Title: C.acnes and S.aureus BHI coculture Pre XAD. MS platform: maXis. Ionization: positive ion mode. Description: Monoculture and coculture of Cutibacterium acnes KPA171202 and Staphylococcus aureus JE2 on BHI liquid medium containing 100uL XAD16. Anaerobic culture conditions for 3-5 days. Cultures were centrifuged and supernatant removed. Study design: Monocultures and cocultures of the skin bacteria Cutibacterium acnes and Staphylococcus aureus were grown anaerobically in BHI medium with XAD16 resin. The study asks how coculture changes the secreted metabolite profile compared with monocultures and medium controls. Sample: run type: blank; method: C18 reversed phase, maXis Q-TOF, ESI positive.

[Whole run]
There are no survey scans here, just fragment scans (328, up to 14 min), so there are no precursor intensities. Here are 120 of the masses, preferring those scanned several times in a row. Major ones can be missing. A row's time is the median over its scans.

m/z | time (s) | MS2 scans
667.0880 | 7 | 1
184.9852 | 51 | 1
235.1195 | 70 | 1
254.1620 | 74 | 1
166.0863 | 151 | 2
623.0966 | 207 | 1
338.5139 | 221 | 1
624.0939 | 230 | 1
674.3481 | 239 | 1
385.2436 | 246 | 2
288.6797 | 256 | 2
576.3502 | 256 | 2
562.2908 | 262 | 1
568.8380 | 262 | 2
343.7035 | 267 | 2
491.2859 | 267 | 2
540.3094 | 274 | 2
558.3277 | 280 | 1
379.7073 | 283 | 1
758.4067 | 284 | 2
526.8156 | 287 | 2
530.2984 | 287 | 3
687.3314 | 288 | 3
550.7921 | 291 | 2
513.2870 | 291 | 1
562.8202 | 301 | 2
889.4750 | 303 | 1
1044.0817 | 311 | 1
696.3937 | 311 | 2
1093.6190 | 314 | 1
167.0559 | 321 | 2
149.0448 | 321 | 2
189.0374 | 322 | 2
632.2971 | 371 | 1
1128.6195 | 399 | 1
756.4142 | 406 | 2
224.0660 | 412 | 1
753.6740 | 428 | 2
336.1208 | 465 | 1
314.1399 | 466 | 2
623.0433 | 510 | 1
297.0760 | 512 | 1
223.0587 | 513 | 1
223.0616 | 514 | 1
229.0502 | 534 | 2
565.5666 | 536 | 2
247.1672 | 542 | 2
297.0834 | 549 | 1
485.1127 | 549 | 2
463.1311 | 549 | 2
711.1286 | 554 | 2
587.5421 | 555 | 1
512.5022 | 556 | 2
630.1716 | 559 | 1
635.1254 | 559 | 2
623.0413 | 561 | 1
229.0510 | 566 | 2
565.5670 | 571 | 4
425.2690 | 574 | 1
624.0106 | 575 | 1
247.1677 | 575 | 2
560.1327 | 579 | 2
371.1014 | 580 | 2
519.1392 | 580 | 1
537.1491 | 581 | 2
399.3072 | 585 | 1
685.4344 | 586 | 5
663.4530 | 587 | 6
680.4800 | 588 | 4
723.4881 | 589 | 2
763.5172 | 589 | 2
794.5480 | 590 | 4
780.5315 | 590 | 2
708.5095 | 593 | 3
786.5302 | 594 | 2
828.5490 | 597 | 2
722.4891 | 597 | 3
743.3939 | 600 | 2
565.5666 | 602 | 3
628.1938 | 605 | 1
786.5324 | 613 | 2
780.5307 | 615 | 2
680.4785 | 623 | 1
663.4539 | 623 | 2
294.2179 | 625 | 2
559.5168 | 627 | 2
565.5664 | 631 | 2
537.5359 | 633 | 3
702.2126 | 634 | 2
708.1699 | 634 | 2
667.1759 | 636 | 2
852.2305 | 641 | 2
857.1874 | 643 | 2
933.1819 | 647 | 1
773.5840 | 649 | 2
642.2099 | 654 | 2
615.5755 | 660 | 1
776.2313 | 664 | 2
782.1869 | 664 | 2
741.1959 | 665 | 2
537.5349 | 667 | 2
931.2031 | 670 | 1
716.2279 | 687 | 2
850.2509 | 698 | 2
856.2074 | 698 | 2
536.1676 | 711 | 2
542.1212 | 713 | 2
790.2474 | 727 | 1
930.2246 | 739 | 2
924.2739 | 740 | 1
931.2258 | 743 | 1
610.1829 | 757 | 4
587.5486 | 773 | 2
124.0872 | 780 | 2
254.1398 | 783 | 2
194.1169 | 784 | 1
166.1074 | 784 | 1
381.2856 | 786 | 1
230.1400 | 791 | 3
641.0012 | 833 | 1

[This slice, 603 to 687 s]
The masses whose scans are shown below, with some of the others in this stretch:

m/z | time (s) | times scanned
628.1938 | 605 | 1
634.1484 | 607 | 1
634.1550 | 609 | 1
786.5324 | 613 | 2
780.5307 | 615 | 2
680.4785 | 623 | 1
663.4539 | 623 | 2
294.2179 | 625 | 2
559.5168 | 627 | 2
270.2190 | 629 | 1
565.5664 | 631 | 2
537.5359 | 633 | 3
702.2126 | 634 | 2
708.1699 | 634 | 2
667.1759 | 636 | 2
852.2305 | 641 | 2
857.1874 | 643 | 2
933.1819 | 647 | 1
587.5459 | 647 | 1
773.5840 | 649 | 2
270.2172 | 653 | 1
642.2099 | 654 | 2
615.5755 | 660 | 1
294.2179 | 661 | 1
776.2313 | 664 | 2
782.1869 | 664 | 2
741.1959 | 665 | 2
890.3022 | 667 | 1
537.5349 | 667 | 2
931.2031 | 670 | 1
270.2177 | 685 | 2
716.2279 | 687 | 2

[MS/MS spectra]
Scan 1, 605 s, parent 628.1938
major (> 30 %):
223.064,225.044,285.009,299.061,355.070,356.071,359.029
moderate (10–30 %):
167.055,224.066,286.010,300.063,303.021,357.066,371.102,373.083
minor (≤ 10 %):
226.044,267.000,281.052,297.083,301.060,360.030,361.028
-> Likely siloxane background ion. Estimated probability 0.95.

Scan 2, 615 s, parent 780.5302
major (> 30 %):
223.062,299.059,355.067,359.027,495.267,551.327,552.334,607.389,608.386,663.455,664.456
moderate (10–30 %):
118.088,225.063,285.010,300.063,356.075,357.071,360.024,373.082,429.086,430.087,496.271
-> Likely siloxane background ion. A better scan would help confirm this. Estimated probability 0.93.

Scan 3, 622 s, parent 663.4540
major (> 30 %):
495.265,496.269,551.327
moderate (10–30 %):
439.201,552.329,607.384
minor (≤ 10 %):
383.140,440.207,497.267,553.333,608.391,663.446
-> [M+H]+ of Tris(2,4-di-tert-butylphenyl)phosphate (C42H63O4P); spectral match. CC(C)(C)c1ccc(OP(=O)(Oc2ccc(C(C)(C)C)cc2C(C)(C)C)Oc2ccc(C(C)(C)C)cc2C(C)(C)C)c(C(C)(C)C)c1 Regioisomers cannot be ruled out by MS2.
Annotated peaks: 663.446 precursor; 551.327 C34H48O4P+ (C8H16 lost); 495.265 C30H40O4P+ (C12H24 lost); 439.201 C26H32O4P+; 383.140 C22H24O4P+

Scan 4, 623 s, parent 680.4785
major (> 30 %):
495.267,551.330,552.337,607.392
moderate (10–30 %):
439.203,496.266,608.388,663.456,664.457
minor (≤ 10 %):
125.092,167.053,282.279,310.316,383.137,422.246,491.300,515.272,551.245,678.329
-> Comes out with scan 3, and the two masses fit one molecule, C42H63O4P, as [M+H]+ there and [M+NH4]+ here. Likely Tris(2,4-di-tert-butylphenyl)phosphate, CC(C)(C)c1ccc(OP(=O)(Oc2ccc(C(C)(C)C)cc2C(C)(C)C)Oc2ccc(C(C)(C)C)cc2C(C)(C)C)c(C(C)(C)C)c1 (C42H63O4P, [M+NH4]+). Estimated probability 0.79.
Annotated peaks: 663.456 C42H64O4P+ (NH3 lost); 608.388 C37H55NO4P+ (C5H12 lost); 607.392 C38H56O4P+ (C4H11N lost); 552.337 C34H49O4P+•; 551.330 C34H48O4P+ (C8H19N lost); 495.267 C30H40O4P+ (C12H27N lost); 439.203 C26H32O4P+; 422.246 C23H37NO4P+; 282.279 C18H36NO+
Ranked candidates for C42H63O4P [M+NH4]+: 0.79 Tris(2,4-di-tert-butylphenyl)phosphate, CC(C)(C)c1ccc(OP(=O)(Oc2ccc(C(C)(C)C)cc2C(C)(C)C)Oc2ccc(C(C)(C)C)cc2C(C)(C)C)c(C(C)(C)C)c1; 0.21 none of these

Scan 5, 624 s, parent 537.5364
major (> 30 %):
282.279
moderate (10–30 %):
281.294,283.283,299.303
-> Tentatively N-[2-(hexadecanoylamino)ethyl]hexadecanamide, CCCCCCCCCCCCCCCC(=O)NCCNC(=O)CCCCCCCCCCCCCCC or a related isomer (C34H68N2O2, [M+H]+). Estimated probability 0.68.
Annotated peaks: 282.279 C18H36NO+; 281.294 C18H37N2+

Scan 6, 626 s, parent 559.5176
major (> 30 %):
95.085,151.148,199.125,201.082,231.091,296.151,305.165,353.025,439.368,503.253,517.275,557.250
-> Composition C34H68N2NaO2+; not identified further. This ion alone may not settle the call.

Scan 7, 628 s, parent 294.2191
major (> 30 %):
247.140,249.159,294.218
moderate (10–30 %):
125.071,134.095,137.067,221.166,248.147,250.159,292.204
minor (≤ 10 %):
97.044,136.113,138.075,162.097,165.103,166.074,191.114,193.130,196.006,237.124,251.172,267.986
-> By mass alone: 165.103 C9H13N2O+, 125.071 C6H9N2O+. No confident formula. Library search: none.

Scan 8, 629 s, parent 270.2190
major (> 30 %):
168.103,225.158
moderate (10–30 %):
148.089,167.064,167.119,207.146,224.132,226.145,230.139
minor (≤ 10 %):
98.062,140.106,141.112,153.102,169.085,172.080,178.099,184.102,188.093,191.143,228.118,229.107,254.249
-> Tentative composition C14H28N3O2+. A better scan would help confirm this.

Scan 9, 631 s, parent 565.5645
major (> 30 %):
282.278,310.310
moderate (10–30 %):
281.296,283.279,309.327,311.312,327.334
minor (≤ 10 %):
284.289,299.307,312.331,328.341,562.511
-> [M+H]+ of C36H72N2O2; probably N-[2-(hexadecanoylamino)ethyl]octadecanamide, CCCCCCCCCCCCCCCCCC(=O)NCCNC(=O)CCCCCCCCCCCCCCC or a near isomer. A better scan would help confirm this. Estimated probability 0.74.
Annotated peaks: 310.310 C20H40NO+; 309.327 C20H41N2+; 282.278 C18H36NO+; 281.296 C18H37N2+

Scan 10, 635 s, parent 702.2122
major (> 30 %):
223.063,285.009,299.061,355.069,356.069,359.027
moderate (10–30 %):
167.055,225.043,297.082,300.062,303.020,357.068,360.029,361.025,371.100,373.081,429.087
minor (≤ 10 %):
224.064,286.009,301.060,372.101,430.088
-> Likely siloxane background ion. Estimated probability 0.95.

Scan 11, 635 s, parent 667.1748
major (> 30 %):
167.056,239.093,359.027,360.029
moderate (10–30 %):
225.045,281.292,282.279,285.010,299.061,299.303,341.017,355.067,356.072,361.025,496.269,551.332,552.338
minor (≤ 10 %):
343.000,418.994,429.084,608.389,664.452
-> Likely siloxane background ion. Estimated probability 0.95.

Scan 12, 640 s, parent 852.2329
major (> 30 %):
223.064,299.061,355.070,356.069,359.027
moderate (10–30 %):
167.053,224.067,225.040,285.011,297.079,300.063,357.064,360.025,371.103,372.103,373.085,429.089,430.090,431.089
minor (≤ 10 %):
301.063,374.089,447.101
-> Likely siloxane background ion. Estimated probability 0.95.

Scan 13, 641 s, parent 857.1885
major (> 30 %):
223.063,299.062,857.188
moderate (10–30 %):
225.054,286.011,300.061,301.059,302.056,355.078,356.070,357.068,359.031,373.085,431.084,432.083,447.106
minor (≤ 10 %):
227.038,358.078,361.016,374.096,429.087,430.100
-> Likely siloxane background ion. A better scan would help confirm this. Estimated probability 0.93.

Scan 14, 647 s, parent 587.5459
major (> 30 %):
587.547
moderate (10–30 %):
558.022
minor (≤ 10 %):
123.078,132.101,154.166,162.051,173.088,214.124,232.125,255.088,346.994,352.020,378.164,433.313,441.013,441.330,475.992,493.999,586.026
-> Tentative composition C36H72N2NaO2+. This ion alone may not settle the call.

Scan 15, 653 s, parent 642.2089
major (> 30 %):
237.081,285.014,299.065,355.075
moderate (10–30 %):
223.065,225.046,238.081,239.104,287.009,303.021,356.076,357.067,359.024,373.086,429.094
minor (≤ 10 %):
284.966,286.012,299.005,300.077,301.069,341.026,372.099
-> Likely siloxane background ion. Estimated probability 0.95.

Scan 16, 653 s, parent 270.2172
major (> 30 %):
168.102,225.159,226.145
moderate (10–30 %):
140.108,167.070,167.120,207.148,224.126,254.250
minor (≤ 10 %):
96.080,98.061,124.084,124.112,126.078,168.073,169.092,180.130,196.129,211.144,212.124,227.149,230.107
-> Tentative composition C14H28N3O2+. A better scan would help confirm this.

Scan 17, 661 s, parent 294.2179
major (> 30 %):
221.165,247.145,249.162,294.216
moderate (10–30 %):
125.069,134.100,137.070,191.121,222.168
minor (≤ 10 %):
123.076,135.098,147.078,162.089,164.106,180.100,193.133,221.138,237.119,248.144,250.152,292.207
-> Tentative composition C16H28N3O2+. A better scan would help confirm this.

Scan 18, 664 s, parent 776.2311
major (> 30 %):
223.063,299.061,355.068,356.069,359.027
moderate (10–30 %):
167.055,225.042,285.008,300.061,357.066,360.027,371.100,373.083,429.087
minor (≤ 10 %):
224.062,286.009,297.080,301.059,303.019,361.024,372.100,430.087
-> Likely siloxane background ion. Estimated probability 0.95.

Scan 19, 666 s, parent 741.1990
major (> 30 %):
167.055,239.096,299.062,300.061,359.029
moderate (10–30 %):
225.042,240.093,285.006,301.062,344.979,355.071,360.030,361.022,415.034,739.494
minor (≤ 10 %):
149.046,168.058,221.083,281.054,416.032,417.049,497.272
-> Likely siloxane background ion. Estimated probability 0.95.

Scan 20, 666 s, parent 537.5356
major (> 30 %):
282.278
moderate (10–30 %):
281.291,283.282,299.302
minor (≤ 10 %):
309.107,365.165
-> Tentatively N-[2-(hexadecanoylamino)ethyl]hexadecanamide, CCCCCCCCCCCCCCCC(=O)NCCNC(=O)CCCCCCCCCCCCCCC or a related isomer (C34H68N2O2, [M+H]+). A better scan would help confirm this. Estimated probability 0.67.
Annotated peaks: 282.278 C18H36NO+

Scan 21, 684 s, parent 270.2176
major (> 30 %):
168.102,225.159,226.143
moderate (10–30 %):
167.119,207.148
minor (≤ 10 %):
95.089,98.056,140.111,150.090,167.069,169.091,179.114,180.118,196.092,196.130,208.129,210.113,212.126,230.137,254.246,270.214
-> Ion C14H28N3O2+, likely [M+H]+ of C14H27N3O2; structure open. A better scan would help confirm this. Estimated probability 0.80.
Annotated peaks: 225.159 C12H21N2O2+ (C2H7N lost); 207.148 C12H19N2O+; 168.102 C9H14NO2+ (C5H14N2 lost)

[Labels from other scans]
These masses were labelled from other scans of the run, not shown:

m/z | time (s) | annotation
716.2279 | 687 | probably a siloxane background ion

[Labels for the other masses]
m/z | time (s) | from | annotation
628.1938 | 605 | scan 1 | probably a siloxane background ion
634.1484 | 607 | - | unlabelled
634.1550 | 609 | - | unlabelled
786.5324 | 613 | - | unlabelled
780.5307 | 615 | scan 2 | probably a siloxane background ion
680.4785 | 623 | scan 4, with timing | probably [M+NH4]+ of the molecule that gives 663.4539 (putatively Tris(2,4-di-tert-butylphenyl)phosphate), usually a lab contaminant
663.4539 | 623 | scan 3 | putatively Tris(2,4-di-tert-butylphenyl)phosphate, C42H63O4P [M+H]+, usually a lab contaminant
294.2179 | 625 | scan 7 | unlabelled
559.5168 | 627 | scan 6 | probably C34H68N2NaO2+
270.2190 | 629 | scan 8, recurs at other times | tentatively C14H28N3O2+ (perhaps background, or a peak's tail)
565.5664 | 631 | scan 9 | likely N-[2-(hexadecanoylamino)ethyl]octadecanamide or an isomer, C36H72N2O2 [M+H]+, usually a lab contaminant
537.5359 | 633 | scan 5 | tentatively N-[2-(hexadecanoylamino)ethyl]hexadecanamide or an isomer, C34H68N2O2 [M+H]+, usually a lab contaminant
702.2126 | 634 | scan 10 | probably a siloxane background ion
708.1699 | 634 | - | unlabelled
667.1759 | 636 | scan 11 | probably a siloxane background ion
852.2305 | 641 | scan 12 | probably a siloxane background ion
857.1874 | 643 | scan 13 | probably a siloxane background ion
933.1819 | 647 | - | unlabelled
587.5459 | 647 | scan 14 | tentatively C36H72N2NaO2+
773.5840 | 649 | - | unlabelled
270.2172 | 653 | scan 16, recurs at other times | tentatively C14H28N3O2+ (perhaps background, or a peak's tail)
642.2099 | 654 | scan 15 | probably a siloxane background ion
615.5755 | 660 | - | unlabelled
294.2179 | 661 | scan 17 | tentatively C16H28N3O2+
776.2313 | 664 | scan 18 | probably a siloxane background ion
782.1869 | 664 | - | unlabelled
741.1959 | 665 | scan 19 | probably a siloxane background ion
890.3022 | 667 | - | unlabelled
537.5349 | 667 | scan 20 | tentatively N-[2-(hexadecanoylamino)ethyl]hexadecanamide or an isomer, C34H68N2O2 [M+H]+, usually a lab contaminant
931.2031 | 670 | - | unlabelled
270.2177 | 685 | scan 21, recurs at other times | probably C14H27N3O2 [M+H]+ (perhaps background, or a peak's tail)

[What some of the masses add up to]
- At 623 s, 2 masses probably come from one molecule, putatively Tris(2,4-di-tert-butylphenyl)phosphate (C42H63O4P), usually a lab contaminant: 663.4539 [M+H]+ and 680.4785 [M+NH4]+.